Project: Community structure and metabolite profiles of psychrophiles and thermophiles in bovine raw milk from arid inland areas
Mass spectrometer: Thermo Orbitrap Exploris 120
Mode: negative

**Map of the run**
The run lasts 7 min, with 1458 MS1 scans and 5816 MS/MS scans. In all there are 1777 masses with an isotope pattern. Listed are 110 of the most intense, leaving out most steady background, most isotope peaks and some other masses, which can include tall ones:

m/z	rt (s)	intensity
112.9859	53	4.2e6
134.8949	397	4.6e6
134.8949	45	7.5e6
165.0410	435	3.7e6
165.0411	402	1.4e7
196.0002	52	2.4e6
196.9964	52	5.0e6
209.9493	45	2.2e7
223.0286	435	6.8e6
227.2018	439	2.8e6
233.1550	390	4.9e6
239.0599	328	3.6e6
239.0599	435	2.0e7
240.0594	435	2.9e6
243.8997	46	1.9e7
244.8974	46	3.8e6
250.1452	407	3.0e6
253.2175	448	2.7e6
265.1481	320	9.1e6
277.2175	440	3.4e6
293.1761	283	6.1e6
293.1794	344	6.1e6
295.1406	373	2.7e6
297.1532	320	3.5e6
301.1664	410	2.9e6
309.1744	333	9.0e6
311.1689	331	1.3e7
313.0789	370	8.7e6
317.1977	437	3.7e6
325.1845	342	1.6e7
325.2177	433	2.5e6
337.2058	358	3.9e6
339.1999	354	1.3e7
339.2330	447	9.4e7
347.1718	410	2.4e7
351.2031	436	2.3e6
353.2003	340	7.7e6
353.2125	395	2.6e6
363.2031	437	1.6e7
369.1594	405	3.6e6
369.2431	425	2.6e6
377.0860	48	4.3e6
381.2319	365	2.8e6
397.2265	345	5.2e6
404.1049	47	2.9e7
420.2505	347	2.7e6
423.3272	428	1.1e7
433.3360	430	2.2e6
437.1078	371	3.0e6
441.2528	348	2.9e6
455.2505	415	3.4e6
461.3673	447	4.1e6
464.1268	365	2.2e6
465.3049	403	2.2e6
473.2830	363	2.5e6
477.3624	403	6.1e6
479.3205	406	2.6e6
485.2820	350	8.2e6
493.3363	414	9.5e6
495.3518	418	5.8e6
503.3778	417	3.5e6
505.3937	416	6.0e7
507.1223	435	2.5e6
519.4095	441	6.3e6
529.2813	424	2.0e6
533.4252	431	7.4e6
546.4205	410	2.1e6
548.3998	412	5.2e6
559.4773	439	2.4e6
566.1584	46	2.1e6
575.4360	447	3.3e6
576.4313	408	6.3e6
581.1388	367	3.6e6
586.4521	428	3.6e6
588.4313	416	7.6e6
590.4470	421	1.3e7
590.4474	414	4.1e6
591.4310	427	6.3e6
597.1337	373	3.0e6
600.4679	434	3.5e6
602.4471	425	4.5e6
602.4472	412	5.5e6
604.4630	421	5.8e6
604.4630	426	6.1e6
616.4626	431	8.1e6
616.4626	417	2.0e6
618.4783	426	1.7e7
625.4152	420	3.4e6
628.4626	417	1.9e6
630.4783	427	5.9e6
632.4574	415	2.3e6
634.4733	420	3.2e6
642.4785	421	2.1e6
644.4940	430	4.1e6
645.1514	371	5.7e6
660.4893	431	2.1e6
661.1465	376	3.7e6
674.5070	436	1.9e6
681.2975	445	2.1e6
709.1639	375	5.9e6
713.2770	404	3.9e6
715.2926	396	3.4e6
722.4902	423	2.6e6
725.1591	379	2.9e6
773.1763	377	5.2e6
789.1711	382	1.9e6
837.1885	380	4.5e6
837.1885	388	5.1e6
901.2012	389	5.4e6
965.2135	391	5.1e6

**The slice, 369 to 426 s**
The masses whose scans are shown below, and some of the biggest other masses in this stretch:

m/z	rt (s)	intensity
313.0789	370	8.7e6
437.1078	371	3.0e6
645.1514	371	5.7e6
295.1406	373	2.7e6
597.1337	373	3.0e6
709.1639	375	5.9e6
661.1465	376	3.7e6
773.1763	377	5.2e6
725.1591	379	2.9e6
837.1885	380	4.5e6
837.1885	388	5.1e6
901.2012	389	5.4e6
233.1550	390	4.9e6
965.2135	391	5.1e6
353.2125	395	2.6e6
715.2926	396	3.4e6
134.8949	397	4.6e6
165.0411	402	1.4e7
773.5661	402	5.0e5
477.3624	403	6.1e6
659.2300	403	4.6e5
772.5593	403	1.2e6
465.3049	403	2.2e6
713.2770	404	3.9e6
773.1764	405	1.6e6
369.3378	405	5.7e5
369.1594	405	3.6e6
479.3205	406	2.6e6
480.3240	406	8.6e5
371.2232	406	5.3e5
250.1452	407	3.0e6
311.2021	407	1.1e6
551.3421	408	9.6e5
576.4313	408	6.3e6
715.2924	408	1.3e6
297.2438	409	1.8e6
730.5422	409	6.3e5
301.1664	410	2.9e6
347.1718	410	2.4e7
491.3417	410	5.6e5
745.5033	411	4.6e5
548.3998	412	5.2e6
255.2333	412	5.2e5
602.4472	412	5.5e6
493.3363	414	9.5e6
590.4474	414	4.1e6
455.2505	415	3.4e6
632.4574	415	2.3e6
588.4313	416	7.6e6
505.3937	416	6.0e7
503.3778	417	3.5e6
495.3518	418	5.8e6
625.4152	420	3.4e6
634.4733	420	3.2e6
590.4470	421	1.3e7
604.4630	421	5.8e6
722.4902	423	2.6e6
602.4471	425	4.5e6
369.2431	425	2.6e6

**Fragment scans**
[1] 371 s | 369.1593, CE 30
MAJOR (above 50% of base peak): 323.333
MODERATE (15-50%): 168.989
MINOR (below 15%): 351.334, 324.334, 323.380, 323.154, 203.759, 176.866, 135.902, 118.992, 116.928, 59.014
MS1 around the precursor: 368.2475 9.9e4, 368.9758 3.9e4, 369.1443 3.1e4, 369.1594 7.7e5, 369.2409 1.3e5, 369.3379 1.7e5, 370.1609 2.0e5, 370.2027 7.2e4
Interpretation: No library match. No confident formula. Losses from the precursor: CH2O2 to 323.154.

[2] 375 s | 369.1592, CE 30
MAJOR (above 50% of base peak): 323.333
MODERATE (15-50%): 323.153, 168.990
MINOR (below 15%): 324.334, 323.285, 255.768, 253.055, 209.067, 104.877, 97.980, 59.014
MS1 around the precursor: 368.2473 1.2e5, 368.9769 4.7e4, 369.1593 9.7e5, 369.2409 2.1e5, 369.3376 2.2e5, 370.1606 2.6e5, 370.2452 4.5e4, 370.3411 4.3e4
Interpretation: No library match. No confident formula. Losses from the precursor: CH2O2 to 323.153.

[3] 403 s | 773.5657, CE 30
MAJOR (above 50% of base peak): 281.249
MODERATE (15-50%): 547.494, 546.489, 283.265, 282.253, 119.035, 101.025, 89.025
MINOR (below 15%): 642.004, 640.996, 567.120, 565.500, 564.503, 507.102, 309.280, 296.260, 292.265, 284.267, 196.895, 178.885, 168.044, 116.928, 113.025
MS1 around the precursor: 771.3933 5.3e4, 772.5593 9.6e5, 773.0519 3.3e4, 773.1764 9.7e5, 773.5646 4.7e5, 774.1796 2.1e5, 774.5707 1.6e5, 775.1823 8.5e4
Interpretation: Likely the lipid HexCer 35:2;O3 (C41H77NO9, [M+HCOO]-). The selected precursor is its M+1 isotope peak. The spectrum may be mixed.

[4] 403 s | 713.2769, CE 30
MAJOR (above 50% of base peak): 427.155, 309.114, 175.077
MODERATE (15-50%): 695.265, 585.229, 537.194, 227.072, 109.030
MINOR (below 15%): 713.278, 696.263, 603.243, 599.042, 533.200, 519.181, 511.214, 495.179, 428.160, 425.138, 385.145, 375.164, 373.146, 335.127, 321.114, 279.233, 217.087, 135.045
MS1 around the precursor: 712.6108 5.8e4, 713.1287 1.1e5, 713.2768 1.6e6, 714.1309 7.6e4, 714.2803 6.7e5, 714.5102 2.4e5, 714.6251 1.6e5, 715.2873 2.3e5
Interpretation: C44H41O9-; most likely C44H42O9 as [M-H]-. No structure assigned.
Candidates for C44H42O9 [M-H]-, with the chance of each: CC(C)=CCc1c(O)ccc2cc(-c3cc(O)c(C4C=C(C)CC(c5ccc(O)cc5O)C4C(=O)c4ccc5c(c4O)C=CC(C)(C)O5)c(O)c3)oc12 (in silico) (0.13); not listed (0.87)
Peaks: 713.278 precursor; 695.265 C44H39O8- (H2O lost); 603.243 C38H35O7-; 585.229 C38H33O6-; 537.194 C33H29O7-; 533.200 C34H29O6-; 519.181 C33H27O6-; 511.214 C32H31O6-; 427.155 C27H23O5-; 425.138 C27H21O5-; 385.145 C25H21O4-; 373.146 C24H21O4-; 321.114 C20H17O4-; 309.114 C19H17O4-; 227.072 C14H11O3-; 217.087 C13H13O3-; 175.077 C11H11O2-; 135.045 C8H7O2-; 109.030 C6H5O2-

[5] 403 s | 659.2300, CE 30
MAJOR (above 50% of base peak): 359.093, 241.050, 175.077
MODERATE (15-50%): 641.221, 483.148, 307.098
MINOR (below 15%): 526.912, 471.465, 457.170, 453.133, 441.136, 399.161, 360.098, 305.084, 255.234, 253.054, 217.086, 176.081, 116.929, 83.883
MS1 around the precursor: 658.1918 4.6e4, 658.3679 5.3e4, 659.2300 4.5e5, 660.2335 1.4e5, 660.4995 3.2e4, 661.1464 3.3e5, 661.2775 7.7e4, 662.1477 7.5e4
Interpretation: C40H35O9-; most likely C40H36O9 as [M-H]-. No structure assigned. Likely class: 2-arylbenzofuran flavonoids.
Peaks: 641.221 C40H33O8- (H2O lost); 483.148 C29H23O7-; 441.136 C27H21O6-; 399.161 C26H23O4-; 359.093 C22H15O5-; 307.098 C19H15O4-; 305.084 C19H13O4-; 241.050 C14H9O4-; 175.077 C11H11O2-

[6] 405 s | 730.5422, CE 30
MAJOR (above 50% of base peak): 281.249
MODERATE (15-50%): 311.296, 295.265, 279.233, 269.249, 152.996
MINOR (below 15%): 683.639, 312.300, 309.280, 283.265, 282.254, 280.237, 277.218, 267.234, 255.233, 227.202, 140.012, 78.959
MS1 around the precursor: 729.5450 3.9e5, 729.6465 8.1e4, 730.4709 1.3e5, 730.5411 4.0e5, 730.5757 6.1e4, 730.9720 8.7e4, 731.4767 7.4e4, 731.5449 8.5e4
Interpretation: PE 35:1, C40H78NO8P, [M-H]-; phosphatidylethanolamine by its class-specific fragments.
Peaks: 311.296 C20H39O2-; 309.280 C20H37O2-; 295.265 C19H35O2-; 283.265 C18H35O2-; 281.249 C18H33O2-; 279.233 C18H31O2-; 277.218 C18H29O2-; 269.249 C17H33O2-; 267.234 C17H31O2-; 255.233 C16H31O2-; 227.202 C14H27O2-; 152.996 C3H6O5P-; 140.012 C2H7NO4P-; 78.959 O3P-

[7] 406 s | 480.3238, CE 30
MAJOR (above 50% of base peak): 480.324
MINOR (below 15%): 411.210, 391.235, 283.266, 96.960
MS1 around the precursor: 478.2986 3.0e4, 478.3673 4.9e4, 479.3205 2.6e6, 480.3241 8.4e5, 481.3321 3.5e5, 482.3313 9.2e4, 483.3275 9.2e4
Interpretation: Ion formula probably C28H47O4S-. The selected precursor is its M+1 isotope peak.

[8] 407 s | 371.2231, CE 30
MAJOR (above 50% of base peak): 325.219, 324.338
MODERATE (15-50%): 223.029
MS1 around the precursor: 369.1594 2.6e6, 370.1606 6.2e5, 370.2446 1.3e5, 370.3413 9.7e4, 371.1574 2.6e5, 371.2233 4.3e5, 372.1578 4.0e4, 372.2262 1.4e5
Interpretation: Ion formula probably C23H31O4-.

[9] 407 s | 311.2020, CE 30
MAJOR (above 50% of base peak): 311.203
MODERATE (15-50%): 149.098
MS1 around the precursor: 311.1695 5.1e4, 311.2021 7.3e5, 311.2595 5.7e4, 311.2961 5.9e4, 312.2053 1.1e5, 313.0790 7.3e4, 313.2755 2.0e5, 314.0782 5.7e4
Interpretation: C21H27O2-; most likely C21H28O2 as [M-H]-. No structure assigned.
Candidates for C21H28O2 [M-H]-, with the chance of each: dydrogesterone, CC(=O)C1CCC2C3C=CC4=CC(=O)CCC4(C)C3CCC12C (0.14); not listed (0.86)
Peaks: 311.203 precursor; 149.098 C10H13O-

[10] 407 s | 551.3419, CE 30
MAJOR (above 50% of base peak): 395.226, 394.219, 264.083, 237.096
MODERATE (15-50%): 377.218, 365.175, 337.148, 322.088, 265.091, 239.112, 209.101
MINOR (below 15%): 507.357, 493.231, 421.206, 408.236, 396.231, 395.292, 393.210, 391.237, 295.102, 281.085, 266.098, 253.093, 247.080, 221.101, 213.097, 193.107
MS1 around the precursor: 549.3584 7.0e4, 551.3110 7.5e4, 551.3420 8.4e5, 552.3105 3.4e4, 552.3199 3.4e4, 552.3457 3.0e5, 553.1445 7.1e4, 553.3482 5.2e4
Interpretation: C31H51O6S-; most likely C31H52O6S as [M-H]-. No structure assigned.
Peaks: 421.206 C23H33O5S-; 395.226 C22H35O4S-; 394.219 C22H34O4S-•; 393.210 C22H33O4S-; 377.218 C22H33O3S-; 337.148 C18H25O4S-; 322.088 C16H18O5S-•; 295.102 C15H19O4S-; 281.085 C14H17O4S-; 265.091 C14H17O3S-; 264.083 C14H16O3S-•; 247.080 C14H15O2S-; 239.112 C13H19O2S-; 237.096 C13H17O2S-; 221.101 C13H17OS-; 209.101 C12H17OS-; 193.107 C12H17S-

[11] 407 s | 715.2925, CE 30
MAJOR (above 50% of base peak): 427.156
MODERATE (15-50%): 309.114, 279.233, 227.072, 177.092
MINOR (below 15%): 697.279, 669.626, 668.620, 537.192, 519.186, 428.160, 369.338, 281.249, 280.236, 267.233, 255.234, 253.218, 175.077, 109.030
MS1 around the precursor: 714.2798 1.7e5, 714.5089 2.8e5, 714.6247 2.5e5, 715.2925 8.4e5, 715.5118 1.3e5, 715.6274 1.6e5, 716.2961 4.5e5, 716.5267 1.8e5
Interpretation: [M-H]- of C44H44O9; a weak lead is Mulberrofuran T, CC(C)=CCc1c(O)ccc(C(=O)C2C(c3c(O)cc(-c4cc5ccc(O)c(CC=C(C)C)c5o4)cc3O)C=C(C)CC2c2ccc(O)cc2O)c1O or something close to it. The spectrum may be mixed.
Candidates for C44H44O9 [M-H]-, with the chance of each: Mulberrofuran T, CC(C)=CCc1c(O)ccc(C(=O)C2C(c3c(O)cc(-c4cc5ccc(O)c(CC=C(C)C)c5o4)cc3O)C=C(C)CC2c2ccc(O)cc2O)c1O (0.20); not listed (0.80)
Peaks: 697.279 C44H41O8- (H2O lost); 537.192 C33H29O7-; 427.156 C27H23O5-; 309.114 C19H17O4-; 253.218 C16H29O2-; 227.072 C14H11O3-; 177.092 C11H13O2-; 175.077 C11H11O2-; 109.030 C6H5O2-

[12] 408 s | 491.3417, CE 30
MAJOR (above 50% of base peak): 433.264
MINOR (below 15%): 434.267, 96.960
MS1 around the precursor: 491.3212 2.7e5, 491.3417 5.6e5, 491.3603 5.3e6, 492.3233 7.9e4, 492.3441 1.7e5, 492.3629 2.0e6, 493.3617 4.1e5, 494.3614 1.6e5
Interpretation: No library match. Candidate ion formulas, none certain: C26H51O6S-, score 0.30. The spectrum may be mixed.

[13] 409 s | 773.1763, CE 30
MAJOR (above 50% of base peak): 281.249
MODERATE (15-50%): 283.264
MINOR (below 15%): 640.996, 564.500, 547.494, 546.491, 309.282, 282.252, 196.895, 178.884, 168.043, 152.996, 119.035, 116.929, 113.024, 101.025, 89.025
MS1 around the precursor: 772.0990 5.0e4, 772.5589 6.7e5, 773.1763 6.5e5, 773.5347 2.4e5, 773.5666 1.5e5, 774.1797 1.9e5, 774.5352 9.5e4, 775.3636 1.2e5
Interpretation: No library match. No confident formula. The spectrum may be mixed.

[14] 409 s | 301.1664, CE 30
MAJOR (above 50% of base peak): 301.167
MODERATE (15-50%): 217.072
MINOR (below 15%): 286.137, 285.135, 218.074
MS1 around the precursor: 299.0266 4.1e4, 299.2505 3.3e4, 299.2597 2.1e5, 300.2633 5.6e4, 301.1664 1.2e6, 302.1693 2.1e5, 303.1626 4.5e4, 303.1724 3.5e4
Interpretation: Ion formula probably C15H25O6-. This ion alone may not settle the call.
Peaks: 301.167 precursor; 285.135 C14H21O6- (CH4 lost); 217.072 C9H13O6- (C6H12 lost)

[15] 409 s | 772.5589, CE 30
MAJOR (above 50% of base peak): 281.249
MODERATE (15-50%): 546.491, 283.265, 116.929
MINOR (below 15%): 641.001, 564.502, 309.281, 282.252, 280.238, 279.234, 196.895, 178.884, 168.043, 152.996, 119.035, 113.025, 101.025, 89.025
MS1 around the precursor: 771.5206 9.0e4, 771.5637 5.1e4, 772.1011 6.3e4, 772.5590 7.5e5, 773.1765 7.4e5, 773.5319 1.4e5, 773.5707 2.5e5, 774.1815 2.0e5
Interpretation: The ion is C42H78NO11-.
Peaks: 564.502 C35H66NO4-; 546.491 C35H64NO3-; 309.281 C20H37O2-; 283.265 C18H35O2-; 281.249 C18H33O2-; 279.234 C18H31O2-; 168.043 C8H8O4-•; 119.035 C4H7O4-; 113.025 C5H5O3-; 101.025 C4H5O3-; 89.025 C3H5O3-

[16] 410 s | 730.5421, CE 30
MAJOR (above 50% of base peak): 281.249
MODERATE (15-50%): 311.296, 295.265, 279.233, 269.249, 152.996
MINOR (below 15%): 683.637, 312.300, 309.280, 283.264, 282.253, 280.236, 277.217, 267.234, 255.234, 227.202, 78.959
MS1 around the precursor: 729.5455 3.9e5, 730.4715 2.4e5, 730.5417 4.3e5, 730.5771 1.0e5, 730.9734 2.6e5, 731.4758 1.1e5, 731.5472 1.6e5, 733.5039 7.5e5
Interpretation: C40H77NO8P-; most likely C40H78NO8P as [M-H]-. No structure assigned. The spectrum may be mixed.
Peaks: 311.296 C20H39O2-; 309.280 C20H37O2-; 295.265 C19H35O2-; 283.264 C18H35O2-; 281.249 C18H33O2-; 279.233 C18H31O2-; 277.217 C18H29O2-; 269.249 C17H33O2-; 267.234 C17H31O2-; 255.234 C16H31O2-; 227.202 C14H27O2-; 152.996 C3H6O5P-; 78.959 O3P-

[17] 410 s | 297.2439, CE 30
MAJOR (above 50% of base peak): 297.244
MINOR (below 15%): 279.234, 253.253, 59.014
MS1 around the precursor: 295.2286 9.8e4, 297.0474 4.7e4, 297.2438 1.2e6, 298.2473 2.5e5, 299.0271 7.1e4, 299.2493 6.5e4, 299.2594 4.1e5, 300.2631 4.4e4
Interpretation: C18H33O3-; most likely C18H34O3 as [M-H]-. No structure assigned.
Peaks: 297.244 precursor; 279.234 C18H31O2- (H2O lost); 253.253 C17H33O- (CO2 lost); 59.014 C2H3O2-

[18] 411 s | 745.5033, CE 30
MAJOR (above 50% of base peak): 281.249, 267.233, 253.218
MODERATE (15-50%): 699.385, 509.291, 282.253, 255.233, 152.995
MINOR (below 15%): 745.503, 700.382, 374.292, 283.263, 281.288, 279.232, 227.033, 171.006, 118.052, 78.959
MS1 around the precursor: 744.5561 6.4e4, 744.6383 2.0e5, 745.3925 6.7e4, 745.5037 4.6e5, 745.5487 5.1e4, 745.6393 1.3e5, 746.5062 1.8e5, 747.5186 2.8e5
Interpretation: Fragments are those of a phosphatidylglycerol (or its isomer BMP). Mass fits PG 34:2, C40H75O10P, as [M-H]-.
Peaks: 745.503 precursor; 509.291 C24H46O9P-; 281.249 C18H33O2-; 267.233 C17H31O2-; 255.233 C16H31O2-; 253.218 C16H29O2-; 227.033 C6H12O7P-; 171.006 C3H8O6P-; 152.995 C3H6O5P-; 78.959 O3P-

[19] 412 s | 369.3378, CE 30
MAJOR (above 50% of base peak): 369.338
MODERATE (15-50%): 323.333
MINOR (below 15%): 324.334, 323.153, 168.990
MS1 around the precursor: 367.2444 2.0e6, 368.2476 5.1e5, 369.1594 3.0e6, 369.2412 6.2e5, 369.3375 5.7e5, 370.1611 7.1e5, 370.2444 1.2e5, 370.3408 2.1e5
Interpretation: The ion is C23H45O3-.
Peaks: 369.338 precursor; 323.333 C22H43O- (CH2O2 lost)

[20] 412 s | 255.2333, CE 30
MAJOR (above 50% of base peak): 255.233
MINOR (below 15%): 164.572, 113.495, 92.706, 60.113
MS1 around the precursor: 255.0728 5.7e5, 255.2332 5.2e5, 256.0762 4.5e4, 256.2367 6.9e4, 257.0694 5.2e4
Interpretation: Ion formula probably C16H31O2-. This scan alone may not settle the call. The spectrum may be mixed.

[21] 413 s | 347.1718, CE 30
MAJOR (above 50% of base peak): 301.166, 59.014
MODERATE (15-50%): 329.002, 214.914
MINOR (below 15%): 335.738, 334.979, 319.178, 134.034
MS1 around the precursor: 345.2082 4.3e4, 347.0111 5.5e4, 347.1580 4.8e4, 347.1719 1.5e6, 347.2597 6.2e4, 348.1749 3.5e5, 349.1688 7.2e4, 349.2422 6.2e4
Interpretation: Ion formula probably C16H27O8-.
Peaks: 319.178 C15H27O7- (CO lost); 301.166 C15H25O6- (CH2O2 lost); 59.014 C2H3O2-

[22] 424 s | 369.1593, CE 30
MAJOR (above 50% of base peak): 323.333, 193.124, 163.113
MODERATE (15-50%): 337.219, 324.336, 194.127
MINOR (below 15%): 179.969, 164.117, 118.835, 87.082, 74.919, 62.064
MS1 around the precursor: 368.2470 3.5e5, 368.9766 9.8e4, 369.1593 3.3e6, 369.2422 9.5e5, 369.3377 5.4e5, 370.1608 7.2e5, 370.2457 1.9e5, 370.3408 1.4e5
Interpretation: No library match. No confident formula.

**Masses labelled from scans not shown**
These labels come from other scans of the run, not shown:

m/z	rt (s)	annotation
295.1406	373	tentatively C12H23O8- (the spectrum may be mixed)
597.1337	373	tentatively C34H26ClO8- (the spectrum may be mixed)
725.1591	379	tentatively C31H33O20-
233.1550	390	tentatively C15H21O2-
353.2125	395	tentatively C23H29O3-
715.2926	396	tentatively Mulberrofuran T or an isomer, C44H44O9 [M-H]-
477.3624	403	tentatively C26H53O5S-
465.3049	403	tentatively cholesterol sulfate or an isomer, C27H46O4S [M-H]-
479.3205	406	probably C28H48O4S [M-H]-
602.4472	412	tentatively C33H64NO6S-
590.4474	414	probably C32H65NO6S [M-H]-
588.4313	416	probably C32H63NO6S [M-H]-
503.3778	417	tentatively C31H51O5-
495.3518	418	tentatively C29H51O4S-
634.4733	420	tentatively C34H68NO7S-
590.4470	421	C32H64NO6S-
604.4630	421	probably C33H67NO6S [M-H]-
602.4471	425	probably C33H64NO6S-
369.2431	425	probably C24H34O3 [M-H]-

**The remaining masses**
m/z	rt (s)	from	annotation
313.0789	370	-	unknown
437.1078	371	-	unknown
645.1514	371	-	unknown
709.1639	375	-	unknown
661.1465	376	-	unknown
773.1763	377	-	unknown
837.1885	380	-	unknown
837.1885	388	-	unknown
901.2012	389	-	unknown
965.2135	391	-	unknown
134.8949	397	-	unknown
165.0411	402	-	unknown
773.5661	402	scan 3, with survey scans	probably an isotope peak of 772.5593
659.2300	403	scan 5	probably C40H36O9 [M-H]-
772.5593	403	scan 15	C42H78NO11-
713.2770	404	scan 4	probably C44H42O9 [M-H]-
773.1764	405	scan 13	unknown
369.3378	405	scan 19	C23H45O3-
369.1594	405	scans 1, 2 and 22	unknown
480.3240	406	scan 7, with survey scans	probably an isotope peak of 479.3205
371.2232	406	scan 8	tentatively C23H31O4-
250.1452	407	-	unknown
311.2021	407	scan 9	probably C21H28O2 [M-H]-
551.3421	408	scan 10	probably C31H52O6S [M-H]-
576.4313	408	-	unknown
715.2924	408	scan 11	tentatively Mulberrofuran T or an isomer, C44H44O9 [M-H]- (the spectrum may be mixed)
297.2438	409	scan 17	probably C18H34O3 [M-H]-
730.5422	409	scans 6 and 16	PE 35:1, C40H78NO8P [M-H]-
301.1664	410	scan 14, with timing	C15H25O6-, probably an in-source fragment of the molecule that gives 347.1718 (tentatively C16H27O8-)
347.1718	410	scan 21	tentatively C16H27O8-
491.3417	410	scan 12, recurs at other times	unknown (perhaps background, or a peak's tail)
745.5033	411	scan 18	PG 34:2 or its isomer BMP, C40H75O10P [M-H]-
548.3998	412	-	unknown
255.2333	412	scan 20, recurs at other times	tentatively C16H31O2- (the spectrum may be mixed) (perhaps background, or a peak's tail)
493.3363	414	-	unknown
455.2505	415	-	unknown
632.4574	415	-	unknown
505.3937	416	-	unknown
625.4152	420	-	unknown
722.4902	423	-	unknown